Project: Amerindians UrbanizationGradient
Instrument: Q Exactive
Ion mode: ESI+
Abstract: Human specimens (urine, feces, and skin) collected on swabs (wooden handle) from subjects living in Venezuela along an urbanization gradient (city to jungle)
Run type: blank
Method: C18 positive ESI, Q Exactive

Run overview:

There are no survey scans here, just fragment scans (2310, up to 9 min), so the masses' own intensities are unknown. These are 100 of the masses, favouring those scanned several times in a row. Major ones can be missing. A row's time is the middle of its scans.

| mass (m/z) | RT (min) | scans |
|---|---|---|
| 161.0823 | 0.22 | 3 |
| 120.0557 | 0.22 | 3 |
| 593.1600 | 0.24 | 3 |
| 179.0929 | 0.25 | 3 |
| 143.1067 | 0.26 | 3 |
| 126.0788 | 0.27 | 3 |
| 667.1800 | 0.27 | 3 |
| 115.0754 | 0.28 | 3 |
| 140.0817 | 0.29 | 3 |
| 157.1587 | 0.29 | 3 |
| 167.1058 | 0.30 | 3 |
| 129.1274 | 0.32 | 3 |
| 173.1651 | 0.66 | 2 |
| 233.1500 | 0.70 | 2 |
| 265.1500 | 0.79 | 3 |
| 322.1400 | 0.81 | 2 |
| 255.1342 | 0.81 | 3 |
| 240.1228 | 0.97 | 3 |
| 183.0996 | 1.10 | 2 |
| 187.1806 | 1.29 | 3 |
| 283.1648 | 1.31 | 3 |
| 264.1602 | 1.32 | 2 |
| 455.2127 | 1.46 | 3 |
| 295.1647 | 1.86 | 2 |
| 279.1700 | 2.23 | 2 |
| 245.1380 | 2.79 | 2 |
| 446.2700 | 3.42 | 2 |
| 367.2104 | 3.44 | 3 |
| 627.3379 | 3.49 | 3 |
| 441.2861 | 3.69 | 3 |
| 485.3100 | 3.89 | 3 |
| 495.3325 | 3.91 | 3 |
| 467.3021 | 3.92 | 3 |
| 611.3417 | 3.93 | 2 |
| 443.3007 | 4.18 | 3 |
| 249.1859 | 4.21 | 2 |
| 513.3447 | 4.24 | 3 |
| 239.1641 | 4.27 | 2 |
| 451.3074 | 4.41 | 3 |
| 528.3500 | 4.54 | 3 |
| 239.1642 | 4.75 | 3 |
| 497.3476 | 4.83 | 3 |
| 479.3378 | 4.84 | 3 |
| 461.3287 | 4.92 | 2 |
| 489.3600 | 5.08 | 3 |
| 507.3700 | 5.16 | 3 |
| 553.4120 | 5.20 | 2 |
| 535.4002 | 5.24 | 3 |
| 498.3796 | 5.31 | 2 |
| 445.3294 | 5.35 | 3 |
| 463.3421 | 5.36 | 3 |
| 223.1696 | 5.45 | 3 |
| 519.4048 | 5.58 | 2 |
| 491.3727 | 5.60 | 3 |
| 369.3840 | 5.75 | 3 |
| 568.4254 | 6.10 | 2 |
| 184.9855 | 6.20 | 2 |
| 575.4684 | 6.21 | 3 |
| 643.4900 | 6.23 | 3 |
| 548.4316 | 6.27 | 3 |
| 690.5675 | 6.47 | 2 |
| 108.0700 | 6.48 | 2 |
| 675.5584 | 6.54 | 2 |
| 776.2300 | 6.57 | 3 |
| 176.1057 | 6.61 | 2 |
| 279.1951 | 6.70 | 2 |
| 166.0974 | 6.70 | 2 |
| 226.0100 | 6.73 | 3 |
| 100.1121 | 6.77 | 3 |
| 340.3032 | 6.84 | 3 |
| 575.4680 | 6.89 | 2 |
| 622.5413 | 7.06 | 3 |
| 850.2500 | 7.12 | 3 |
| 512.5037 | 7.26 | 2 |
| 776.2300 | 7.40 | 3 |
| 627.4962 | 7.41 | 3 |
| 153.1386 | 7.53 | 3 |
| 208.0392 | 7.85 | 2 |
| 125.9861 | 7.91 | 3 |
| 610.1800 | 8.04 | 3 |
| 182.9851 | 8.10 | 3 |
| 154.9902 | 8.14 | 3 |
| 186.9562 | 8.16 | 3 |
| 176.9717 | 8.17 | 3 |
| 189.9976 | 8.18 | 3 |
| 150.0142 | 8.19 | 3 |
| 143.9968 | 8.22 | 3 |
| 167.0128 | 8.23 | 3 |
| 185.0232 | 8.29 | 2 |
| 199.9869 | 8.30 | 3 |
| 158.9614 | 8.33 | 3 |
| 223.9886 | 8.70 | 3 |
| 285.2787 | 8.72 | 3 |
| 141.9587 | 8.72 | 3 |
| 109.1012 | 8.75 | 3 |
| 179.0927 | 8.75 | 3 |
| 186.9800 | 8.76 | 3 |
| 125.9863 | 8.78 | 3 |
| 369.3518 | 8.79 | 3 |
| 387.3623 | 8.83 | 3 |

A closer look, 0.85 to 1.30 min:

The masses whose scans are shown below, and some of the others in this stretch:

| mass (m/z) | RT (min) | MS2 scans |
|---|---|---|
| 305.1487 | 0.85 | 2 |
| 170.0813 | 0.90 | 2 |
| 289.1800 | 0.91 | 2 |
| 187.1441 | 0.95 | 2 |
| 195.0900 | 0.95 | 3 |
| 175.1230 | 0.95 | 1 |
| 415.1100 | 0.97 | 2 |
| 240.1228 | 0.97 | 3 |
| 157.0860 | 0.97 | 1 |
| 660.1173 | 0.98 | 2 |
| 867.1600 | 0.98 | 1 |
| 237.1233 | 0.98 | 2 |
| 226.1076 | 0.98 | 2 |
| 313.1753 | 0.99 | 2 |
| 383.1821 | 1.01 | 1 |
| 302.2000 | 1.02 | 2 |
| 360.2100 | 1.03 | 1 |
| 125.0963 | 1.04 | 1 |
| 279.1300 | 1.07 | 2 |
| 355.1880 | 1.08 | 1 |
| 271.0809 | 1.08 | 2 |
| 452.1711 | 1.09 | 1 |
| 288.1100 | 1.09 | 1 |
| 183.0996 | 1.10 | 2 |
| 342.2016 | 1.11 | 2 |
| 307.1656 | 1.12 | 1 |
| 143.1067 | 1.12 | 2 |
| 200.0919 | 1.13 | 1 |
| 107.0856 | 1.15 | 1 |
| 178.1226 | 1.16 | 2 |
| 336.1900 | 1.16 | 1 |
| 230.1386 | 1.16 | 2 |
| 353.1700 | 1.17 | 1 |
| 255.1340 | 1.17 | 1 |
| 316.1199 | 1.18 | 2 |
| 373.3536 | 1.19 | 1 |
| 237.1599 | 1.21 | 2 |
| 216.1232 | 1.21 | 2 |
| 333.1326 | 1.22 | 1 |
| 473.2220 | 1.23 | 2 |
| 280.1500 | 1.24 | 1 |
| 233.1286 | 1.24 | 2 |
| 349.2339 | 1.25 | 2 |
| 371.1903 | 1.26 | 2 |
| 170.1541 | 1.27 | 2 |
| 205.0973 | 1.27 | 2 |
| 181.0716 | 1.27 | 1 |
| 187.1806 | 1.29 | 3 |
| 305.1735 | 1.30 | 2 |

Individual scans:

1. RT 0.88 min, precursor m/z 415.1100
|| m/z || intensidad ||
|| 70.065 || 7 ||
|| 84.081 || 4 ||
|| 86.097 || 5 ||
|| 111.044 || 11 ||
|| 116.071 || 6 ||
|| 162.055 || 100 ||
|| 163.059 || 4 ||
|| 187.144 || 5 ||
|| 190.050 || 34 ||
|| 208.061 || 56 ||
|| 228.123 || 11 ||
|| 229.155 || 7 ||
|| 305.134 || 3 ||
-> Best ion formula, uncertain: C20H19N2O8+.
Annotated peaks:
  70.065 C4H8N+
  84.081 C5H10N+
  111.044 C6H7O2+
  116.071 C5H10NO2+
  162.055 C9H8NO2+
  190.050 C10H8NO3+
  208.061 C10H10NO4+

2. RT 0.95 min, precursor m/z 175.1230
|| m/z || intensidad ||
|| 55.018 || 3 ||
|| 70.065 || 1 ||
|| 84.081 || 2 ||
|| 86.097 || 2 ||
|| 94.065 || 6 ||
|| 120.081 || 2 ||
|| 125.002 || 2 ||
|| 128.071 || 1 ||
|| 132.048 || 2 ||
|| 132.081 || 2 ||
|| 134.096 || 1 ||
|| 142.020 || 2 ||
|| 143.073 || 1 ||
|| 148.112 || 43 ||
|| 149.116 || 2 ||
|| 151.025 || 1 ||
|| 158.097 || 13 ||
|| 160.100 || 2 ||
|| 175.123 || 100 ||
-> Composition C11H15N2+; not identified further. Possibly formed in the source.
Annotated peaks:
  94.065 C6H8N+ (loss of C5H7N)
  148.112 C10H14N+ (loss of HCN)
  158.097 C11H12N+ (loss of NH3)
  175.123 C11H15N2+ precursor

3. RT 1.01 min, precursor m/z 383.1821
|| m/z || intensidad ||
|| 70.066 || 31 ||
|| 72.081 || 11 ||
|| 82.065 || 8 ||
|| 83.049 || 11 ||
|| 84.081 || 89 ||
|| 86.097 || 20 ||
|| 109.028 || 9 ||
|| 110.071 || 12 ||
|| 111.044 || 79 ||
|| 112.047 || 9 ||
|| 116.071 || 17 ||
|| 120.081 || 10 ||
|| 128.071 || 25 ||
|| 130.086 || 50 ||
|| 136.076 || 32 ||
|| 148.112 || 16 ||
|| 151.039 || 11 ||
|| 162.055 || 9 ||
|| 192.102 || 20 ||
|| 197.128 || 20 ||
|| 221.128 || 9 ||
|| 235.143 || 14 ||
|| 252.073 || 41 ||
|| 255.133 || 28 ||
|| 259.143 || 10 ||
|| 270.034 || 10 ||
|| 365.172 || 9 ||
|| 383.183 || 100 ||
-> Small ions: 148.112 C10H14N+, 120.081 C8H10N+, 116.071 C5H10NO2+, 86.097 C5H12N+, 84.081 C5H10N+, 82.065 C5H8N+, 72.081 C4H10N+, 70.066 C4H8N+. Candidate ion formulas, none certain: C18H27N2O7+ 0.48.

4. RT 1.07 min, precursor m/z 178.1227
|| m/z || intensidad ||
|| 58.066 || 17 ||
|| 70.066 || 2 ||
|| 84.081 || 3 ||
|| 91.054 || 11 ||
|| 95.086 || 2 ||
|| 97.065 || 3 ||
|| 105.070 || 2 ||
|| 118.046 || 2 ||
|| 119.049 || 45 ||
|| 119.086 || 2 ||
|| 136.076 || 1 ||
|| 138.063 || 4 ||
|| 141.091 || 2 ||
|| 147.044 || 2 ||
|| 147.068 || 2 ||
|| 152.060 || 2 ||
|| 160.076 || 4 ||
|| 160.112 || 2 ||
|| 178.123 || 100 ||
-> Composition C11H16NO+; not identified further.
Chance of each structure for C11H16NO [M]+:
  (2-formylphenyl)methyl-trimethylazanium, C[N+](C)(C)Cc1ccccc1C=O: 16%
  trimethyl(phenacyl)azanium, C[N+](C)(C)CC(=O)c1ccccc1: 9%
  (3-formylphenyl)methyl-trimethylazanium, C[N+](C)(C)Cc1cccc(C=O)c1: 6%
  none of these: 69%
Annotated peaks:
  58.066 C3H8N+
  84.081 C5H10N+ (loss of C6H6O)
  91.054 C7H7+ (loss of C4H9NO)
  95.086 C7H11+ (loss of C4H5NO)
  97.065 C6H9O+ (loss of C5H7N)
  119.049 C8H7O+ (loss of C3H9N)
  160.112 C11H14N+ (loss of H2O)
  178.123 C11H16NO+ precursor

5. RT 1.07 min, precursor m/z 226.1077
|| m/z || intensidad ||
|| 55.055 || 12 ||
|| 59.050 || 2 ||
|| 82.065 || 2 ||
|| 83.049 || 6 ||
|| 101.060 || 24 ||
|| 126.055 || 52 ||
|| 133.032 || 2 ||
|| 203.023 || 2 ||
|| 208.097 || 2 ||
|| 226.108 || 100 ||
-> Likely formula C11H15NO4 ([M+H]+, ion C11H16NO4+).
Chance of each structure for C11H15NO4 [M+H]+:
  5-(3-hydroxy-2-methyl-4-oxo-1-pyridinyl)pentanoic acid, Cc1c(O)c(=O)ccn1CCCCC(=O)O: 17%
  Cc1cc(O)cc(=O)n1CCCCC(=O)O (in silico): 6%
  none of these: 77%
Annotated peaks:
  55.055 C4H7+
  83.049 C5H7O+
  101.060 C5H9O2+
  126.055 C6H8NO2+
  226.108 C11H16NO4+ precursor

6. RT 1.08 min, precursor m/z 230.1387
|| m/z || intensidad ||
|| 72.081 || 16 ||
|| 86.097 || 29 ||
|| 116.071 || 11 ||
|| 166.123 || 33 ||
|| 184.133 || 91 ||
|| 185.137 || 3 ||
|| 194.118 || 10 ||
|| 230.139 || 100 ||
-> Likely formula C11H19NO4 ([M+H]+, ion C11H20NO4+).
Annotated peaks:
  72.081 C4H10N+
  86.097 C5H12N+
  116.071 C5H10NO2+
  166.123 C10H16NO+ (loss of CH2O2 + H2O)
  184.133 C10H18NO2+ (loss of CH2O2)
  194.118 C11H16NO2+ (loss of 2 H2O)
  230.139 C11H20NO4+ precursor

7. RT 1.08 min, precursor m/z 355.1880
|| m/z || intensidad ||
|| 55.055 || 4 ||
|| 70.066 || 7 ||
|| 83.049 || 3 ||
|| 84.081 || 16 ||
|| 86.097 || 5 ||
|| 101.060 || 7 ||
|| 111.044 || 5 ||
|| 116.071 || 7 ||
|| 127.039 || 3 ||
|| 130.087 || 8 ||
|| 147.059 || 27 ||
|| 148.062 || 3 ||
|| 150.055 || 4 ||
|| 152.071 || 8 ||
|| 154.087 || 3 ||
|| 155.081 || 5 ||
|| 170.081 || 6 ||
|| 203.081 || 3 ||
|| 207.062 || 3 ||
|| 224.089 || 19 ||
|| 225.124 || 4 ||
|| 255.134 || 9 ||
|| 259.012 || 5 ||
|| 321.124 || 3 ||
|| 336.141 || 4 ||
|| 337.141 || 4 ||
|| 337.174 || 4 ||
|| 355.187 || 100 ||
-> Small ions: 154.087 C8H12NO2+, 116.071 C5H10NO2+, 86.097 C5H12N+, 84.081 C5H10N+, 70.066 C4H8N+, 55.055 C4H7+.

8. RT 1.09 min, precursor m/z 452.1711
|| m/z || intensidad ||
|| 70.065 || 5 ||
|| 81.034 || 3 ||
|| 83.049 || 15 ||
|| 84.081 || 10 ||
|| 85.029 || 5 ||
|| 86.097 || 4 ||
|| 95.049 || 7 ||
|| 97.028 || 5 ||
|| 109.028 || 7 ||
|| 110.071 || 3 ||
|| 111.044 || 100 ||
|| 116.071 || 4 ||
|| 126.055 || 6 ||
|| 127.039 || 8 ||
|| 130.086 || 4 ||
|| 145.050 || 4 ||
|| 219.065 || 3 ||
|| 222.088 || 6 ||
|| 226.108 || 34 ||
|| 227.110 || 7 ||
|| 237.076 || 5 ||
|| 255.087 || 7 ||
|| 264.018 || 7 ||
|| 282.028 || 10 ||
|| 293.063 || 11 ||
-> Small ions: 85.029 C4H5O2+, 84.081 C5H10N+, 70.065 C4H8N+.

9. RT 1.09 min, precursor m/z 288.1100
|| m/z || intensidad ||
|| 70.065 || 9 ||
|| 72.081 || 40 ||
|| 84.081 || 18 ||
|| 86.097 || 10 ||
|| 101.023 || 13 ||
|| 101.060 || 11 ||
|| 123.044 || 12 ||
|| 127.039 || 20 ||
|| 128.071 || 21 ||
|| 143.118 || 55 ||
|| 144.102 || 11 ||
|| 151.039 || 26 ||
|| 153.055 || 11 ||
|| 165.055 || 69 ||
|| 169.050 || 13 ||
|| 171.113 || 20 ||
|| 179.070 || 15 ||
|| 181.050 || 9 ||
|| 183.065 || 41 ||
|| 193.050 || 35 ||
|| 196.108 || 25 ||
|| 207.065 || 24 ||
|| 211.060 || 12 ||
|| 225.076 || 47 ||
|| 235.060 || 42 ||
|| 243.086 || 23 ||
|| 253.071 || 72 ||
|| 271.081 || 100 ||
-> Composition C12H18NO7+; not identified further.
Annotated peaks:
  101.023 C4H5O3+
  101.060 C5H9O2+
  123.044 C7H7O2+
  127.039 C6H7O3+
  151.039 C8H7O3+
  153.055 C8H9O3+
  165.055 C9H9O3+
  169.050 C8H9O4+
  179.070 C10H11O3+
  181.050 C9H9O4+
  183.065 C9H11O4+
  193.050 C10H9O4+
  196.108 C11H16O3+•
  207.065 C11H11O4+
  211.060 C10H11O5+ (loss of C2H7NO2)
  225.076 C11H13O5+ (loss of CH5NO2)
  235.060 C12H11O5+ (loss of 2 H2O + NH3)
  243.086 C11H15O6+ (loss of CH3NO)
  253.071 C12H13O6+ (loss of H2O + NH3)
  271.081 C12H15O7+ (loss of NH3)

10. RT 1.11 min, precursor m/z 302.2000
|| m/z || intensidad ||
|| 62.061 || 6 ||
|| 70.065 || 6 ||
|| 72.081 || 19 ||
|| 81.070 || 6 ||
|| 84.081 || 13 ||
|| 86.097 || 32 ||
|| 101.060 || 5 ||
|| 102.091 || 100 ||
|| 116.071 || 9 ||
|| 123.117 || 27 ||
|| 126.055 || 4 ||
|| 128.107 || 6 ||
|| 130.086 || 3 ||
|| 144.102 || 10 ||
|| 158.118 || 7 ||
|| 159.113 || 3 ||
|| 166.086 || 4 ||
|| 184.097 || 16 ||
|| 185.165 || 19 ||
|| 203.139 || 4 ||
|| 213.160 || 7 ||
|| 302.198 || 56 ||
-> Small ions: 123.117 C9H15+, 86.097 C5H12N+, 84.081 C5H10N+, 81.070 C6H9+, 72.081 C4H10N+, 70.065 C4H8N+, 62.061 C2H8NO+.

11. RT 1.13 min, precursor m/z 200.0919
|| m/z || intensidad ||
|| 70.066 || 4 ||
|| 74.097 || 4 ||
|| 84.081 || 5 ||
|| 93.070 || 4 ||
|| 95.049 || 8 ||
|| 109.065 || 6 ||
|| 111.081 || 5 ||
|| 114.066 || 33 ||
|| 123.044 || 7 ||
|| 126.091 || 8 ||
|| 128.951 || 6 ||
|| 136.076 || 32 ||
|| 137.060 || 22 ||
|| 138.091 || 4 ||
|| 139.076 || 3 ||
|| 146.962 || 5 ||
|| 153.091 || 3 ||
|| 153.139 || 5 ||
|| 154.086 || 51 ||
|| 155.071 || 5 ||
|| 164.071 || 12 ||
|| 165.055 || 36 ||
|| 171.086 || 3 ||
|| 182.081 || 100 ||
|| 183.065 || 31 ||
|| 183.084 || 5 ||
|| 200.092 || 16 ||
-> Composition C9H14NO4+; not identified further. This scan alone may not settle the call.
Annotated peaks:
  70.066 C4H8N+
  84.081 C5H10N+
  95.049 C6H7O+
  109.065 C7H9O+ (loss of C2H5NO3)
  111.081 C7H11O+ (loss of C2H3NO3)
  123.044 C7H7O2+ (loss of C2H7NO2)
  126.091 C7H12NO+ (loss of C2H2O3)
  136.076 C8H10NO+ (loss of CH2O2 + H2O)
  137.060 C8H9O2+ (loss of CH5NO2)
  154.086 C8H12NO2+ (loss of CH2O2)
  155.071 C8H11O3+ (loss of CH3NO)
  164.071 C9H10NO2+ (loss of 2 H2O)
  165.055 C9H9O3+ (loss of H2O + NH3)
  182.081 C9H12NO3+ (loss of H2O)
  183.065 C9H11O4+ (loss of NH3)
  200.092 C9H14NO4+ precursor

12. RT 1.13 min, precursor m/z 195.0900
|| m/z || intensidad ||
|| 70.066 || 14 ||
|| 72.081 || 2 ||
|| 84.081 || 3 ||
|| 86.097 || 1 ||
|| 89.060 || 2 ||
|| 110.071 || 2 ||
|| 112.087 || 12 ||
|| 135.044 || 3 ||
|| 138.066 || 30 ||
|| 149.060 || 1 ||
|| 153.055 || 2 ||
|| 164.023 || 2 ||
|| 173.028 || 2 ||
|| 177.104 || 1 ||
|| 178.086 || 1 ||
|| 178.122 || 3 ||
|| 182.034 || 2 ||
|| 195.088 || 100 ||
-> Small ions: 89.060 C4H9O2+, 84.081 C5H10N+, 72.081 C4H10N+, 70.066 C4H8N+.

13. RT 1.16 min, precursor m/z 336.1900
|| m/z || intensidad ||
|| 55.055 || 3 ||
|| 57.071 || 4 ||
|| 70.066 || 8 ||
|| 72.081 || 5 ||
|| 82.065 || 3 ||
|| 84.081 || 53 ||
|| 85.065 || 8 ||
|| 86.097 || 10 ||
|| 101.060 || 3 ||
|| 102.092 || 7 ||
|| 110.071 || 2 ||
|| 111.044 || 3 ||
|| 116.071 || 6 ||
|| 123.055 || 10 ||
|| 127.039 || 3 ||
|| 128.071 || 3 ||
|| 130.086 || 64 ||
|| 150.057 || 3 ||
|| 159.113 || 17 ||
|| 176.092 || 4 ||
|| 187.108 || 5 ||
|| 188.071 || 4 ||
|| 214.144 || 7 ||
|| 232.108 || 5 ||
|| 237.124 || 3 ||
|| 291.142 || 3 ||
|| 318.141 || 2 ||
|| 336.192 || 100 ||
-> Likely formula C17H25N3O4 ([M+H]+, ion C17H26N3O4+).
Annotated peaks:
  55.055 C4H7+
  57.071 C4H9+
  70.066 C4H8N+
  72.081 C4H10N+
  82.065 C5H8N+
  84.081 C5H10N+
  85.065 C5H9O+
  86.097 C5H12N+
  101.060 C5H9O2+
  102.092 C5H12NO+
  111.044 C6H7O2+
  116.071 C5H10NO2+
  123.055 C6H7N2O+
  128.071 C6H10NO2+
  130.086 C6H12NO2+
  159.113 C7H15N2O2+
  176.092 C7H14NO4+
  187.108 C8H15N2O3+
  188.071 C11H10NO2+
  214.144 C11H20NO3+
  232.108 C12H14N3O2+
  237.124 C12H17N2O3+ (loss of C5H9NO)
  336.192 C17H26N3O4+ precursor

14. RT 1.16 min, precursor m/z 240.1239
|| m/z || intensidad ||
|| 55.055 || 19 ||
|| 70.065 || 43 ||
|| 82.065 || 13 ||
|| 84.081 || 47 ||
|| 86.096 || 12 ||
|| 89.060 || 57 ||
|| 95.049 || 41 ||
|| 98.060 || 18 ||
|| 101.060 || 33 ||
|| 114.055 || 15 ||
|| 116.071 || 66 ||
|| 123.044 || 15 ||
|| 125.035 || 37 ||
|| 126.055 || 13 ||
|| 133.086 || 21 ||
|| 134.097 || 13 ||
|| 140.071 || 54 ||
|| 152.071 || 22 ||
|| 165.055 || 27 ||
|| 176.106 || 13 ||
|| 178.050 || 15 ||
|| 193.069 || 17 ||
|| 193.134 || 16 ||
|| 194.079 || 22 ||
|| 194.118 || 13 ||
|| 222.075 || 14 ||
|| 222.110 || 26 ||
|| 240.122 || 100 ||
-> Best ion formula, uncertain: C12H18NO4+.
Annotated peaks:
  55.055 C4H7+
  70.065 C4H8N+
  82.065 C5H8N+
  84.081 C5H10N+
  86.096 C5H12N+
  89.060 C4H9O2+
  95.049 C6H7O+
  98.060 C5H8NO+
  101.060 C5H9O2+
  114.055 C5H8NO2+
  116.071 C5H10NO2+
  123.044 C7H7O2+
  126.055 C6H8NO2+
  134.097 C9H12N+
  140.071 C7H10NO2+
  152.071 C8H10NO2+ (loss of C4H8O2)
  165.055 C9H9O3+ (loss of C3H9NO)
  176.106 C11H14NO+ (loss of CH2O2 + H2O)
  178.050 C9H8NO3+
  194.118 C11H16NO2+ (loss of CH2O2)
  240.122 C12H18NO4+ precursor

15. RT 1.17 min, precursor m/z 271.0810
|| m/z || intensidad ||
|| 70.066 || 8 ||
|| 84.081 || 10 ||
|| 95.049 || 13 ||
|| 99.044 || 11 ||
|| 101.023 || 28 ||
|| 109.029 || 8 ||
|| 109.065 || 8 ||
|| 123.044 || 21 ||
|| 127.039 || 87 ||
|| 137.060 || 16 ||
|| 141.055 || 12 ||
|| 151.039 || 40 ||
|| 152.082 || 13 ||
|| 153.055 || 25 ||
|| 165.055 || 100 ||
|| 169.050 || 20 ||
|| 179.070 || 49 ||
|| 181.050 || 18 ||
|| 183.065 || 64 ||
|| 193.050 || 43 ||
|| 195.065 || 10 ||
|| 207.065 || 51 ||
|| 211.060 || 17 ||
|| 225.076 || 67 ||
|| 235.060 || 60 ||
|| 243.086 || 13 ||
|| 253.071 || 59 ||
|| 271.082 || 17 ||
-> Best formula C12H14O7 as [M+H]+; not identified further.
Annotated peaks:
  95.049 C6H7O+
  99.044 C5H7O2+
  101.023 C4H5O3+
  109.029 C6H5O2+
  109.065 C7H9O+
  123.044 C7H7O2+
  127.039 C6H7O3+
  137.060 C8H9O2+
  141.055 C7H9O3+
  151.039 C8H7O3+
  153.055 C8H9O3+
  165.055 C9H9O3+
  169.050 C8H9O4+
  179.070 C10H11O3+ (loss of C2H4O4)
  181.050 C9H9O4+ (loss of C3H6O3)
  183.065 C9H11O4+ (loss of C3H4O3)
  193.050 C10H9O4+ (loss of C2H6O3)
  195.065 C10H11O4+ (loss of C2H4O3)
  207.065 C11H11O4+ (loss of CH2O2 + H2O)
  211.060 C10H11O5+ (loss of C2H4O2)
  225.076 C11H13O5+ (loss of CH2O2)
  235.060 C12H11O5+ (loss of 2 H2O)
  243.086 C11H15O6+ (loss of CO)
  253.071 C12H13O6+ (loss of H2O)
  271.082 C12H15O7+ precursor

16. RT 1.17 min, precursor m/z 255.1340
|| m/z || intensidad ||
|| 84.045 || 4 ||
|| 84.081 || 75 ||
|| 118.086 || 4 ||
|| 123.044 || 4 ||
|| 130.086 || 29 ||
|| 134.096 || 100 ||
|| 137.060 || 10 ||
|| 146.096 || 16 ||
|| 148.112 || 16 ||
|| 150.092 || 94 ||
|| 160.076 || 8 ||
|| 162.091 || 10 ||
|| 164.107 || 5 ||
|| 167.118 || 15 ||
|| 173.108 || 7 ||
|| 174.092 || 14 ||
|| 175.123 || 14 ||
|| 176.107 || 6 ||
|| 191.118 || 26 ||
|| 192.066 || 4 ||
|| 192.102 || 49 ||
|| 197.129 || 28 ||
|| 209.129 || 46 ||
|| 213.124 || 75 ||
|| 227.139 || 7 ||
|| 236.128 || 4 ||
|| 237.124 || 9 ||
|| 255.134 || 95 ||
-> Likely formula C12H18N2O4 ([M+H]+, ion C12H19N2O4+). Class: Carboxylic acids and derivatives.
Chance of each structure for C12H18N2O4 [M+H]+:
  pyrraline, NC(CCCCn1c(C=O)ccc1CO)C(=O)O: 16%
  Pyridosine, Cc1cc(=O)c(O)cn1CCCCC(N)C(=O)O: 5%
  Furosine, NC(CCCCNCC(=O)c1ccco1)C(=O)O: 4%
  none of these: 75%
Annotated peaks:
  84.045 C4H6NO+
  84.081 C5H10N+
  123.044 C7H7O2+
  130.086 C6H12NO2+
  134.096 C9H12N+
  137.060 C8H9O2+
  146.096 C10H12N+
  148.112 C10H14N+
  150.092 C9H12NO+
  160.076 C10H10NO+
  162.091 C10H12NO+ (loss of C2H7NO3)
  164.107 C10H14NO+ (loss of C2H5NO3)
  167.118 C9H15N2O+ (loss of C3H4O3)
  173.108 C11H13N2+
  174.092 C11H12NO+
  175.123 C11H15N2+ (loss of CH4O4)
  176.107 C11H14NO+ (loss of CH5NO3)
  191.118 C11H15N2O+ (loss of CH2O2 + H2O)
  192.066 C10H10NO3+
  192.102 C11H14NO2+ (loss of CH5NO2)
  197.129 C10H17N2O2+ (loss of C2H2O2)
  209.129 C11H17N2O2+ (loss of CH2O2)
  213.124 C10H17N2O3+ (loss of C2H2O)
  227.139 C11H19N2O3+ (loss of CO)
  237.124 C12H17N2O3+ (loss of H2O)
  255.134 C12H19N2O4+ precursor

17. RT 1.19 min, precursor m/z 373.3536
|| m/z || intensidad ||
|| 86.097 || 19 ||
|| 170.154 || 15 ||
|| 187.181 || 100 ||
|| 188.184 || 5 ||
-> Composition C20H45N4O2+; not identified further.
Annotated peaks:
  86.097 C5H12N+
  170.154 C10H20NO+
  187.181 C10H23N2O+

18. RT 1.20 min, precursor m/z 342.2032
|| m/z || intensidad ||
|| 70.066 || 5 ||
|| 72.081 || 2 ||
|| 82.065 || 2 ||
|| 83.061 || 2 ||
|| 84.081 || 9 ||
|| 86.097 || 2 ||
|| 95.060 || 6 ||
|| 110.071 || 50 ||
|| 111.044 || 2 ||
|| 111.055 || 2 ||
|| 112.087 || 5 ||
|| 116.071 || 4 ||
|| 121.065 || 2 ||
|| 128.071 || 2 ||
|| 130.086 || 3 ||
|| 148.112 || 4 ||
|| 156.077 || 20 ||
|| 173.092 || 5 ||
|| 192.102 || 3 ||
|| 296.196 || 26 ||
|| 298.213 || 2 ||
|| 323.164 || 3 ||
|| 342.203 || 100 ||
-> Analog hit: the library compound | CCCCCCCCC(=O)NC(Cc1c[nH]cn1)C(=O)O | [M+H]+ | delta +46.0055 | +CH2O2. That gives C16H27N3O5 ([M+H]+). The formula is firmer than the structure.
Annotated peaks:
  70.066 C4H8N+
  72.081 C4H10N+
  83.061 C4H7N2+
  84.081 C5H10N+
  86.097 C5H12N+
  95.060 C5H7N2+
  110.071 C5H8N3+
  111.055 C5H7N2O+
  112.087 C5H10N3+
  116.071 C5H10NO2+
  130.086 C6H12NO2+
  156.077 C6H10N3O2+
  296.196 C15H26N3O3+ (loss of CH2O2)
  298.213 C15H28N3O3+ (loss of CO2)
  342.203 C16H28N3O5+ precursor

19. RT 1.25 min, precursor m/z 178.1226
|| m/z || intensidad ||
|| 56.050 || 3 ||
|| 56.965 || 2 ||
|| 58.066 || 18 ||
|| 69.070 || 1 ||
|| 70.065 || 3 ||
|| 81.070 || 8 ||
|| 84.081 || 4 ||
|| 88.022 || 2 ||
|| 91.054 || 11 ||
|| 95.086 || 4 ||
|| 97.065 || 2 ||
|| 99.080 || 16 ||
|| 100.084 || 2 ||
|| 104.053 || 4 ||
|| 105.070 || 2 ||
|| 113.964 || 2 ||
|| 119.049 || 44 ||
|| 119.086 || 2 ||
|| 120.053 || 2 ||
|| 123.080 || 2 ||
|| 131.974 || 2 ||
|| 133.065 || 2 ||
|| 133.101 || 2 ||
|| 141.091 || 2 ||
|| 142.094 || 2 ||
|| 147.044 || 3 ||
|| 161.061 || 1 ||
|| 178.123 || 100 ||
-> Composition C11H16NO+; not identified further.
Chance of each structure for C11H16NO [M]+:
  (2-formylphenyl)methyl-trimethylazanium, C[N+](C)(C)Cc1ccccc1C=O: 20%
  (3-formylphenyl)methyl-trimethylazanium, C[N+](C)(C)Cc1cccc(C=O)c1: 18%
  trimethyl(phenacyl)azanium, C[N+](C)(C)CC(=O)c1ccccc1: 8%
  (4-formylphenyl)methyl-trimethylazanium, C[N+](C)(C)Cc1ccc(C=O)cc1: 5%
  none of these: 49%
Annotated peaks:
  56.050 C3H6N+
  58.066 C3H8N+
  70.065 C4H8N+
  81.070 C6H9+ (loss of C5H7NO)
  84.081 C5H10N+ (loss of C6H6O)
  91.054 C7H7+ (loss of C4H9NO)
  95.086 C7H11+ (loss of C4H5NO)
  97.065 C6H9O+ (loss of C5H7N)
  99.080 C6H11O+ (loss of C5H5N)
  105.070 C8H9+ (loss of C3H7NO)
  119.049 C8H7O+ (loss of C3H9N)
  178.123 C11H16NO+ precursor

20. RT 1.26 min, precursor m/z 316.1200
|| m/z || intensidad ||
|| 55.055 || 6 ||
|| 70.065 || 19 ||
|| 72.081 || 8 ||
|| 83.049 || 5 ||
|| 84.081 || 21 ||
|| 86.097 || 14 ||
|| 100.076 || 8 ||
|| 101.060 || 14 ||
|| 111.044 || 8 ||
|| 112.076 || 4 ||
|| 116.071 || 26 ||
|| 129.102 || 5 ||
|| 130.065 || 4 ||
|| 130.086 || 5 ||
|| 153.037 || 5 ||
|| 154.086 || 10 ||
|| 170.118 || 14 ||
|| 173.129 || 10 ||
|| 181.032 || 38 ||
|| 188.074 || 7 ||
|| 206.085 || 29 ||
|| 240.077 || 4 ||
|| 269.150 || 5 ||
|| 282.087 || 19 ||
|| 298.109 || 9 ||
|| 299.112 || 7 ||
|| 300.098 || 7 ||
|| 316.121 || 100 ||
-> Mass differences fit H2O to 298.109. Small ions: 130.065 C9H8N+, 116.071 C5H10NO2+, 86.097 C5H12N+, 84.081 C5H10N+, 72.081 C4H10N+, 70.065 C4H8N+, 55.055 C4H7+. Candidate ion formulas, none certain: C14H22NO5S+ 0.09.

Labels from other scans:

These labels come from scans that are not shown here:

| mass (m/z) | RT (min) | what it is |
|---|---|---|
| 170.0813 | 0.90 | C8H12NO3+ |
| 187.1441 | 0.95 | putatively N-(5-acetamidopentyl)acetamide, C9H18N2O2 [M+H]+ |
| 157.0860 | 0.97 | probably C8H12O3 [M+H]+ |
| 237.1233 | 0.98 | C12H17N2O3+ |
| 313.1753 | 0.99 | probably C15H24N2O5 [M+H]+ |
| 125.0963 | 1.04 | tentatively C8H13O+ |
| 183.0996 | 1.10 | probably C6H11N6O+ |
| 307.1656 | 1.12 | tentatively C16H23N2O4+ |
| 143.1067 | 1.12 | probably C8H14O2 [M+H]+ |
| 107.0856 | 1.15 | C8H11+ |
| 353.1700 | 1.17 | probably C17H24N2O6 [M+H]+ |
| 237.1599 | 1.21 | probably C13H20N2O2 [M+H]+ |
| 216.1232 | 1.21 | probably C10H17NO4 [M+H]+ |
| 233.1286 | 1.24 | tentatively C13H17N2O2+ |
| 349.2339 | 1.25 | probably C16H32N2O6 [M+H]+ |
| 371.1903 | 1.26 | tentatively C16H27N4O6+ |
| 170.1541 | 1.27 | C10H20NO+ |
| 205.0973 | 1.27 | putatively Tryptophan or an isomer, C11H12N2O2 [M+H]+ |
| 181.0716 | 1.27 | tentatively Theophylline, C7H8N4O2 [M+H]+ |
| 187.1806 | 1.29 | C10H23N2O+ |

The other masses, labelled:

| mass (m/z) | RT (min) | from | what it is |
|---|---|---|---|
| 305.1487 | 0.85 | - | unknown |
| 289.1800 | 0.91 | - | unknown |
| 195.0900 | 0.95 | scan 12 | unknown |
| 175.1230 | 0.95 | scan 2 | C11H15N2+ |
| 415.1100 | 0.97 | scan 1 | tentatively C20H19N2O8+ |
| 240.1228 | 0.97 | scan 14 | tentatively C12H18NO4+ |
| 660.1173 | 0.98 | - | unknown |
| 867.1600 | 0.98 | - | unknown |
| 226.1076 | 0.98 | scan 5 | probably C11H15NO4 [M+H]+ |
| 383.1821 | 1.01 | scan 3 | unknown |
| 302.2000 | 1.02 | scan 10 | unknown |
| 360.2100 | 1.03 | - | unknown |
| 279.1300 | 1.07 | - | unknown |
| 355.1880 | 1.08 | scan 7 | unknown |
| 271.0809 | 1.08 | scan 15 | probably C12H14O7 [M+H]+ |
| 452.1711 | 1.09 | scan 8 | unknown |
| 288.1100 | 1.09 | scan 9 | C12H18NO7+ |
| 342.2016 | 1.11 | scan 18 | probably C16H27N3O5 [M+H]+ |
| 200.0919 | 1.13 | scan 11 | probably C9H14NO4+ |
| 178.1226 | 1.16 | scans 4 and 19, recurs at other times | C11H16NO+ (perhaps background, or a peak's tail) |
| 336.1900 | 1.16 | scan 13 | probably C17H25N3O4 [M+H]+ |
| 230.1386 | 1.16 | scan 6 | probably C11H19NO4 [M+H]+ |
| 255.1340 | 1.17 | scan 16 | probably C12H18N2O4 [M+H]+ |
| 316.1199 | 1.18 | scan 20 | unknown |
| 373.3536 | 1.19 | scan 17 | C20H45N4O2+ |
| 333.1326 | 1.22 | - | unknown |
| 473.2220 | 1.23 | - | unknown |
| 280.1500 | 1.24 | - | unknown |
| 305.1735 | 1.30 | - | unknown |